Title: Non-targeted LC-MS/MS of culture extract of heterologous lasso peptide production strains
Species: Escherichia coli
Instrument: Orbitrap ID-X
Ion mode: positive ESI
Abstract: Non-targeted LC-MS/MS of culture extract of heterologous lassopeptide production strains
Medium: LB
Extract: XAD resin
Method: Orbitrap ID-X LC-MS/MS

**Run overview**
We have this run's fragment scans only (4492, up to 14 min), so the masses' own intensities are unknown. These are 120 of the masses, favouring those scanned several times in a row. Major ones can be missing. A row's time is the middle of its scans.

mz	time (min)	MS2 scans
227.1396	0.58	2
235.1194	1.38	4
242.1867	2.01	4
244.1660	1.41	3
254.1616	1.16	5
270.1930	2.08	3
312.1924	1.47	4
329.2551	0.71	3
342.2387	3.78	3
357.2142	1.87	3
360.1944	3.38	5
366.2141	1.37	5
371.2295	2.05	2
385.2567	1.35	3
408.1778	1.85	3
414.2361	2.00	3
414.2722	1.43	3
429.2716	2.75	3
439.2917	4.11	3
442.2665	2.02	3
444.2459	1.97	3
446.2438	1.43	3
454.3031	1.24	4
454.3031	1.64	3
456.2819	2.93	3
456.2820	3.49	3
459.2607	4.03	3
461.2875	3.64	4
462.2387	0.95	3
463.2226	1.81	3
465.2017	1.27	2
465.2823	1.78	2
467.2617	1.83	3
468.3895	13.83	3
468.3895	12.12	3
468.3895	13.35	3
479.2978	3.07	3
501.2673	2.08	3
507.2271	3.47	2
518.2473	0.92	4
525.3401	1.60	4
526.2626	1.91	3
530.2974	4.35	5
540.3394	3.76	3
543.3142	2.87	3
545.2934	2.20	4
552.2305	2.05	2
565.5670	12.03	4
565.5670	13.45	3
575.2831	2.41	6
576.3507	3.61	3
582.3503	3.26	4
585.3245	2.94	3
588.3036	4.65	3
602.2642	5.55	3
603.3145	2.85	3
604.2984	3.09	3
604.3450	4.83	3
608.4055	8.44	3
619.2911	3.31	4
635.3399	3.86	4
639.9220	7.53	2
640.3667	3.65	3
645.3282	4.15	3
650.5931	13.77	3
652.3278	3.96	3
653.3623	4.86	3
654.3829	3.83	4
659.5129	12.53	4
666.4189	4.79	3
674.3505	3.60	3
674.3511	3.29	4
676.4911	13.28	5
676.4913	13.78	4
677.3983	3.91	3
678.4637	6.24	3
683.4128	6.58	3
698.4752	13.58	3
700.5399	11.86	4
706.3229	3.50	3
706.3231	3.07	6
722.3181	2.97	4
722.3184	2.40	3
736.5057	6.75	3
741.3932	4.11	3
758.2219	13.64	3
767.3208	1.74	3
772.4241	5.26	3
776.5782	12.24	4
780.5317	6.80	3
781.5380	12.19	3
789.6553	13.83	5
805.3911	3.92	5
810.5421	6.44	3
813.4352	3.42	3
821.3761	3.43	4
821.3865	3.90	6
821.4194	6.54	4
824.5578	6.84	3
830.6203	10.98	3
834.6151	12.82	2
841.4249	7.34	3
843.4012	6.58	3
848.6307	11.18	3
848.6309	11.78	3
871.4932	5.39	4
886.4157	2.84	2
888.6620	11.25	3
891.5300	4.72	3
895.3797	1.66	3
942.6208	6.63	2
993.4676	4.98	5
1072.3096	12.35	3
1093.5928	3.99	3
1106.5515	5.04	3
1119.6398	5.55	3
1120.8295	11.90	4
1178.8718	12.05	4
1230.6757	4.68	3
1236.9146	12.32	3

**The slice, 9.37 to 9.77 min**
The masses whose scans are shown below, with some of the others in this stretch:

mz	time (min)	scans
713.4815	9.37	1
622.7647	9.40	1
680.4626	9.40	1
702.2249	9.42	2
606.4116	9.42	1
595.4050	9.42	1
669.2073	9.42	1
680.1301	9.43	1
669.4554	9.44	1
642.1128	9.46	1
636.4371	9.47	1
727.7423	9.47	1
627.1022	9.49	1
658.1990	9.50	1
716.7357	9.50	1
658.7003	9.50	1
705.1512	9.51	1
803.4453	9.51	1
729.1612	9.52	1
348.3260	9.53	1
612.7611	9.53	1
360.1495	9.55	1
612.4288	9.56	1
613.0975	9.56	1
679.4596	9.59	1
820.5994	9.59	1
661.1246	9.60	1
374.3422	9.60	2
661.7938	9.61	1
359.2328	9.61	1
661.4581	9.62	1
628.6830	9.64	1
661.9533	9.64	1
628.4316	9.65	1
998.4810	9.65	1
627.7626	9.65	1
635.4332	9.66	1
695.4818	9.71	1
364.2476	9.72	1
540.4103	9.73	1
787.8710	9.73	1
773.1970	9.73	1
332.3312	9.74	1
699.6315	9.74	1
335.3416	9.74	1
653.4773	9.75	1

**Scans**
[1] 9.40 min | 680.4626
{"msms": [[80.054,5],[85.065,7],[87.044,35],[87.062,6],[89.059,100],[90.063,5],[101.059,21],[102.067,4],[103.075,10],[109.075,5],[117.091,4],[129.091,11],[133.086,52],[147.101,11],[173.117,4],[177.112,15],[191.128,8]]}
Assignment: Low-mass fragments fit 147.101 C7H15O3+, 133.086 C6H13O3+, 129.091 C7H13O2+, 103.075 C5H11O2+, 101.059 C5H9O2+, 89.059 C4H9O2+, 87.044 C4H7O2+, 85.065 C5H9O+. No formula scored well. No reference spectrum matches.

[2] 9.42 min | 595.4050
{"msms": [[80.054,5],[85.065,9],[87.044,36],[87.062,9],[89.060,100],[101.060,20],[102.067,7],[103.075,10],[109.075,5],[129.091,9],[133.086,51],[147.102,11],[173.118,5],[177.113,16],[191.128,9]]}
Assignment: Ranked ion formulas (unconfirmed): C30H59O11+ 0.61. If right, neutral C30H58O11, [M+H]+. Assuming C30H59O11+: assigned ions: 191.128 C9H19O4+, 177.113 C8H17O4+, 173.118 C9H17O3+, 147.102 C7H15O3+, 133.086 C6H13O3+, 129.091 C7H13O2+, 103.075 C5H11O2+, 101.060 C5H9O2+, 89.060 C4H9O2+, 87.044 C4H7O2+, 85.065 C5H9O+. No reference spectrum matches.

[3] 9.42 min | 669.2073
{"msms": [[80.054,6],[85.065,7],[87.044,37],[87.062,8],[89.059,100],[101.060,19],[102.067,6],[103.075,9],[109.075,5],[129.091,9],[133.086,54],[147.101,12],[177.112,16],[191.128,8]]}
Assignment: Low-mass fragments fit 147.101 C7H15O3+, 133.086 C6H13O3+, 129.091 C7H13O2+, 103.075 C5H11O2+, 101.060 C5H9O2+, 89.059 C4H9O2+, 87.044 C4H7O2+, 85.065 C5H9O+. Ranked ion formulas (unconfirmed): C23H41O22+ 0.15. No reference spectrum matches.

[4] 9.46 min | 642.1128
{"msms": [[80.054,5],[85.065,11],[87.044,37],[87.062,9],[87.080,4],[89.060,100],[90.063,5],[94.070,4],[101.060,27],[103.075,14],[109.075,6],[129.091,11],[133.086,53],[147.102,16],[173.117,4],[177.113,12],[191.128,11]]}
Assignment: Low-mass fragments fit 147.102 C7H15O3+, 133.086 C6H13O3+, 129.091 C7H13O2+, 103.075 C5H11O2+, 101.060 C5H9O2+, 89.060 C4H9O2+, 87.044 C4H7O2+, 85.065 C5H9O+. Ranked ion formulas (unconfirmed): C20H29NNaO21+ 0.14. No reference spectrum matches.

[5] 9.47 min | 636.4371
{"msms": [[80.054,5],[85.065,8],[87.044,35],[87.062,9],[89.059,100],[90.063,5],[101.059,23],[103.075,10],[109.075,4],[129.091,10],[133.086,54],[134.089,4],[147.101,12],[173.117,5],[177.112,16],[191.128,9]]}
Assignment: Low-mass fragments fit 173.117 C9H17O3+, 147.101 C7H15O3+, 133.086 C6H13O3+, 129.091 C7H13O2+, 103.075 C5H11O2+, 101.059 C5H9O2+, 89.059 C4H9O2+, 87.044 C4H7O2+, 85.065 C5H9O+. No formula scored well. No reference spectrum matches.

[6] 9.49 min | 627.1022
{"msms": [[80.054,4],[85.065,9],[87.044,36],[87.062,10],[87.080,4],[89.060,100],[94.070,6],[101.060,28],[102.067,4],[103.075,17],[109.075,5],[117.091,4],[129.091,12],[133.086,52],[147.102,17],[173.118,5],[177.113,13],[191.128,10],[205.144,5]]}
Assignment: Ion C26H27O16S+; neutral C26H26O16S, RDBE 14; structure open.
Peak formulas, by exact mass:
85.065 C5H9O+
87.044 C4H7O2+
87.080 C5H11O+
89.060 C4H9O2+
101.060 C5H9O2+
103.075 C5H11O2+
117.091 C6H13O2+
129.091 C7H13O2+
133.086 C6H13O3+
147.102 C7H15O3+
173.118 C9H17O3+
177.113 C8H17O4+

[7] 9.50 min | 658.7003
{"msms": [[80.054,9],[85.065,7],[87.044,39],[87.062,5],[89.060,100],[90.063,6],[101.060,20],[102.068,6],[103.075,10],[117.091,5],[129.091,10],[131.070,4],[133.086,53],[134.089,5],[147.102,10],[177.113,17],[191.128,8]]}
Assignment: Low-mass fragments fit 147.102 C7H15O3+, 133.086 C6H13O3+, 129.091 C7H13O2+, 103.075 C5H11O2+, 101.060 C5H9O2+, 89.060 C4H9O2+, 87.044 C4H7O2+, 85.065 C5H9O+. No formula scored well. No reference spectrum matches.

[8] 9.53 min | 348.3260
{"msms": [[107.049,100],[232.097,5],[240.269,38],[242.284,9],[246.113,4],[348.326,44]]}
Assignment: The ion is C23H42NO+. (p = 0.99).
Candidates for C23H42NO [M]+, with the chance of each:
CCCCCCCCCCCCCC[N+](C)(C)Cc1cccc(O)c1 (in silico) 8%
CCCCCCCCCCCCCC[N+](C)(C)C(O)c1ccccc1 (in silico) 4%
something else 88%
Peak formulas, by exact mass:
107.049 C7H7O+
240.269 C16H34N+
242.284 C16H36N+
348.326 C23H42NO+ precursor

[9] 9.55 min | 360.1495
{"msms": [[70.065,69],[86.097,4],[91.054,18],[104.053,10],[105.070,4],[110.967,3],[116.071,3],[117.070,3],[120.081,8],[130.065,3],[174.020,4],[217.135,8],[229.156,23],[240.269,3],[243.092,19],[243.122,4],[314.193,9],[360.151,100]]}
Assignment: Low-mass fragments fit 120.081 C8H10N+, 117.070 C9H9+, 105.070 C8H9+, 91.054 C7H7+, 86.097 C5H12N+, 70.065 C4H8N+. No formula scored well. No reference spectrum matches.

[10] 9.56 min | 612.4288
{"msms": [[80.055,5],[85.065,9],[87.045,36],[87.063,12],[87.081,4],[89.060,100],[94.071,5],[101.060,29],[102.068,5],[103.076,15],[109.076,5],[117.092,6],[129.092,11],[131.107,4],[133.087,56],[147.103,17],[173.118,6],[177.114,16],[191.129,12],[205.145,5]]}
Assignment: Low-mass fragments fit 117.092 C6H13O2+, 103.076 C5H11O2+, 101.060 C5H9O2+, 89.060 C4H9O2+, 87.045 C4H7O2+, 85.065 C5H9O+. No formula scored well. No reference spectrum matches.

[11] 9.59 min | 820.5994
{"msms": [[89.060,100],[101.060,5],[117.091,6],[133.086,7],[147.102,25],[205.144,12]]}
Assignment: Likely formula C40H82O15 ([M+NH4]+, ion C40H86NO15+). (p = 0.87).
Candidates for C40H82O15 [M+NH4]+, with the chance of each:
CC(CO)OCC(C)OCC(C)OCC(C)OCC(C)OCC(C)OCC(C)OCC(C)OCC(C)OCC(C)OCC(C)OCC(C)OCCOCCO (in silico) 9%
CC(O)COC(C)COC(C)COC(C)COC(C)COC(C)COC(C)COC(C)COC(C)COC(C)COC(C)COC(C)COCCOCCO (in silico) 3%
something else 88%
Peak formulas, by exact mass:
89.060 C4H9O2+
101.060 C5H9O2+
117.091 C6H13O2+
133.086 C6H13O3+
147.102 C7H15O3+
205.144 C10H21O4+

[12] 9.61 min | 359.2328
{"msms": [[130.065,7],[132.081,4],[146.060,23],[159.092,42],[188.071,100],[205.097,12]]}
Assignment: C21H30N2O3, seen as [M+H]+. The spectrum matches C10:0 N-Acyl Tryptophan, CCCCCCCCCC(=O)NC(Cc1c[nH]c2ccccc12)C(=O)O (MSI level 2).
Peak formulas, by exact mass:
130.065 C9H8N+ indolylmethyl (quinolinium)
132.081 C9H10N+ (piece *Cc1c[nH]c2ccccc12)
146.060 C9H8NO+
159.092 C10H11N2+ tryptophan immonium
188.071 C11H10NO2+ (piece *C(Cc1c[nH]c2ccccc12)C(=O)O)
205.097 C11H13N2O2+ (piece *NC(Cc1c[nH]c2ccccc12)C(=O)O)

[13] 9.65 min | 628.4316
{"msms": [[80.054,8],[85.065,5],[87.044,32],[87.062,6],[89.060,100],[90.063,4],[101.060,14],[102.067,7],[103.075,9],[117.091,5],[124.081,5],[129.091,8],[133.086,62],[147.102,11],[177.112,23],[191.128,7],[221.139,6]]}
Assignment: Low-mass fragments fit 147.102 C7H15O3+, 133.086 C6H13O3+, 129.091 C7H13O2+, 103.075 C5H11O2+, 101.060 C5H9O2+, 89.060 C4H9O2+, 87.044 C4H7O2+, 85.065 C5H9O+. No formula scored well. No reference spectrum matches.

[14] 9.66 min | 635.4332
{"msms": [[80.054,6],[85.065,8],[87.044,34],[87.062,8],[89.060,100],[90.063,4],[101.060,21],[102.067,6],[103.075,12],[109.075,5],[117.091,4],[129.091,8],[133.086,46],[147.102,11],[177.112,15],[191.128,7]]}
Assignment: Low-mass fragments fit 147.102 C7H15O3+, 133.086 C6H13O3+, 129.091 C7H13O2+, 109.075 C6H9N2+, 103.075 C5H11O2+, 101.060 C5H9O2+, 89.060 C4H9O2+, 87.044 C4H7O2+, 85.065 C5H9O+. No formula scored well. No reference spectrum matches.

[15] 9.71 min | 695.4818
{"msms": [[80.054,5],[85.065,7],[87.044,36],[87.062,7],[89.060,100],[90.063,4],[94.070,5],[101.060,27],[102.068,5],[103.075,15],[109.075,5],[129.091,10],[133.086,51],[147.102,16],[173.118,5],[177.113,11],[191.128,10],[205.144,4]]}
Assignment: Low-mass fragments fit 147.102 C7H15O3+, 133.086 C6H13O3+, 129.091 C7H13O2+, 103.075 C5H11O2+, 101.060 C5H9O2+, 89.060 C4H9O2+, 87.044 C4H7O2+, 85.065 C5H9O+. No formula scored well. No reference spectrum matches.

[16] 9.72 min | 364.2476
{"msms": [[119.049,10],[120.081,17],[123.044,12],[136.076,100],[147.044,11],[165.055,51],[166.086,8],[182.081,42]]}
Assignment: N-Dodecanoyl-L-Tyrosine, C21H33NO4, [M+H]+, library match (level 2). SMILES CCCCCCCCCCCC(=O)NC(Cc1ccc(O)cc1)C(=O)O Branching and double-bond position are not determined by this spectrum. (Organic acids and derivatives > Carboxylic acids and derivatives).
Peak formulas, by exact mass:
119.049 C8H7O+
123.044 C7H7O2+
136.076 C8H10NO+
147.044 C9H7O2+
165.055 C9H9O3+
182.081 C9H12NO3+

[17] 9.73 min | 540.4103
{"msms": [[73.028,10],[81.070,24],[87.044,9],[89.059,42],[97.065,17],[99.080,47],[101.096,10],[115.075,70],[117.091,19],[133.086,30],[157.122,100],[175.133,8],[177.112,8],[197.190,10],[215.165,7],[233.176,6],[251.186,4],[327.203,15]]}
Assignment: Likely formula C27H54O9 ([M+NH4]+, ion C27H58NO9+). (p = 0.93). Class: Organooxygen compounds.
Candidates for C27H54O9 [M+NH4]+, with the chance of each:
C=CCOCC(C)OCC(C)OCC(C)OCC(C)OCC(C)OCC(C)OCC(C)OCC(C)O (in silico) 20%
something else 80%
Peak formulas, by exact mass:
73.028 C3H5O2+
81.070 C6H9+
87.044 C4H7O2+
89.059 C4H9O2+
97.065 C6H9O+
99.080 C6H11O+
101.096 C6H13O+
115.075 C6H11O2+
117.091 C6H13O2+
133.086 C6H13O3+
157.122 C9H17O2+
175.133 C9H19O3+
177.112 C8H17O4+
197.190 C13H25O+
215.165 C12H23O3+
233.176 C12H25O4+
327.203 C14H31O8+

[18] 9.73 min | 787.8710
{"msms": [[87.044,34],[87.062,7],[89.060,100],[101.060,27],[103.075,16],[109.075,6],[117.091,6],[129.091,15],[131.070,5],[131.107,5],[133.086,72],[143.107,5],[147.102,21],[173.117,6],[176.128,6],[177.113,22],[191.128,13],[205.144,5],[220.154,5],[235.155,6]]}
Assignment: Low-mass fragments fit 173.117 C9H17O3+, 147.102 C7H15O3+, 133.086 C6H13O3+, 129.091 C7H13O2+, 117.091 C6H13O2+, 109.075 C6H9N2+, 103.075 C5H11O2+, 101.060 C5H9O2+, 89.060 C4H9O2+, 87.044 C4H7O2+. No formula scored well. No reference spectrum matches.

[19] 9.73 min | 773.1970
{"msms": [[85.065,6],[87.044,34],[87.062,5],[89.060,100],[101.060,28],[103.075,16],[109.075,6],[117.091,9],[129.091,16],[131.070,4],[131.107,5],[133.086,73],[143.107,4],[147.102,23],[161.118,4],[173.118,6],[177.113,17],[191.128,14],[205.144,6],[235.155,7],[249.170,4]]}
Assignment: Low-mass fragments fit 173.118 C9H17O3+, 147.102 C7H15O3+, 133.086 C6H13O3+, 131.107 C7H15O2+, 129.091 C7H13O2+, 117.091 C6H13O2+, 103.075 C5H11O2+, 101.060 C5H9O2+, 89.060 C4H9O2+, 87.044 C4H7O2+, 85.065 C5H9O+. No formula scored well. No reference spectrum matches.

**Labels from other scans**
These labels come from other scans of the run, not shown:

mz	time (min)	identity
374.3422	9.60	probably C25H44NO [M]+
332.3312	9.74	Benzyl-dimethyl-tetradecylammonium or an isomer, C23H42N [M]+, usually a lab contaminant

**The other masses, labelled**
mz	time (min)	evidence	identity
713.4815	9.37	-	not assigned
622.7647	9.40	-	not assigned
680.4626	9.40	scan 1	not assigned
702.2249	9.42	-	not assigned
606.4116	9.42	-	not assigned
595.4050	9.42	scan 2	not assigned
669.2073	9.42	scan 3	not assigned
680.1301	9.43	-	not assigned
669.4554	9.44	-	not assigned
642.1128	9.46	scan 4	not assigned
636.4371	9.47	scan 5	not assigned
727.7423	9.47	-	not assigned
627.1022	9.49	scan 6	C26H27O16S+
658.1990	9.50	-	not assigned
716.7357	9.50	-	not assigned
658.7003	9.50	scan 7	not assigned
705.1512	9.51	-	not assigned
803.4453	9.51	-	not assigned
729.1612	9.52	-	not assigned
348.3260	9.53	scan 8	C23H42NO+
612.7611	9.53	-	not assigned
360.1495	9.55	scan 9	not assigned
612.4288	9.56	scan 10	not assigned
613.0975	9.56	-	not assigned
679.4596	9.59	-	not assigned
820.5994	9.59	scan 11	probably C40H82O15 [M+NH4]+
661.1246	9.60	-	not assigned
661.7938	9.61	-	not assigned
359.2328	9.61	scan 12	putatively C10:0 N-Acyl Tryptophan, C21H30N2O3 [M+H]+
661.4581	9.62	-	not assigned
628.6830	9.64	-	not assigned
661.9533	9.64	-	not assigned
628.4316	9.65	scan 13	not assigned
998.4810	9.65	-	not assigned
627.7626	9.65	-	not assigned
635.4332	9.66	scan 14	not assigned
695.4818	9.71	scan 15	not assigned
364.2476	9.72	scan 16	putatively N-Dodecanoyl-L-Tyrosine or an isomer, C21H33NO4 [M+H]+
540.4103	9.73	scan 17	probably C27H54O9 [M+NH4]+
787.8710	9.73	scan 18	not assigned
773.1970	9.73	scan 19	not assigned
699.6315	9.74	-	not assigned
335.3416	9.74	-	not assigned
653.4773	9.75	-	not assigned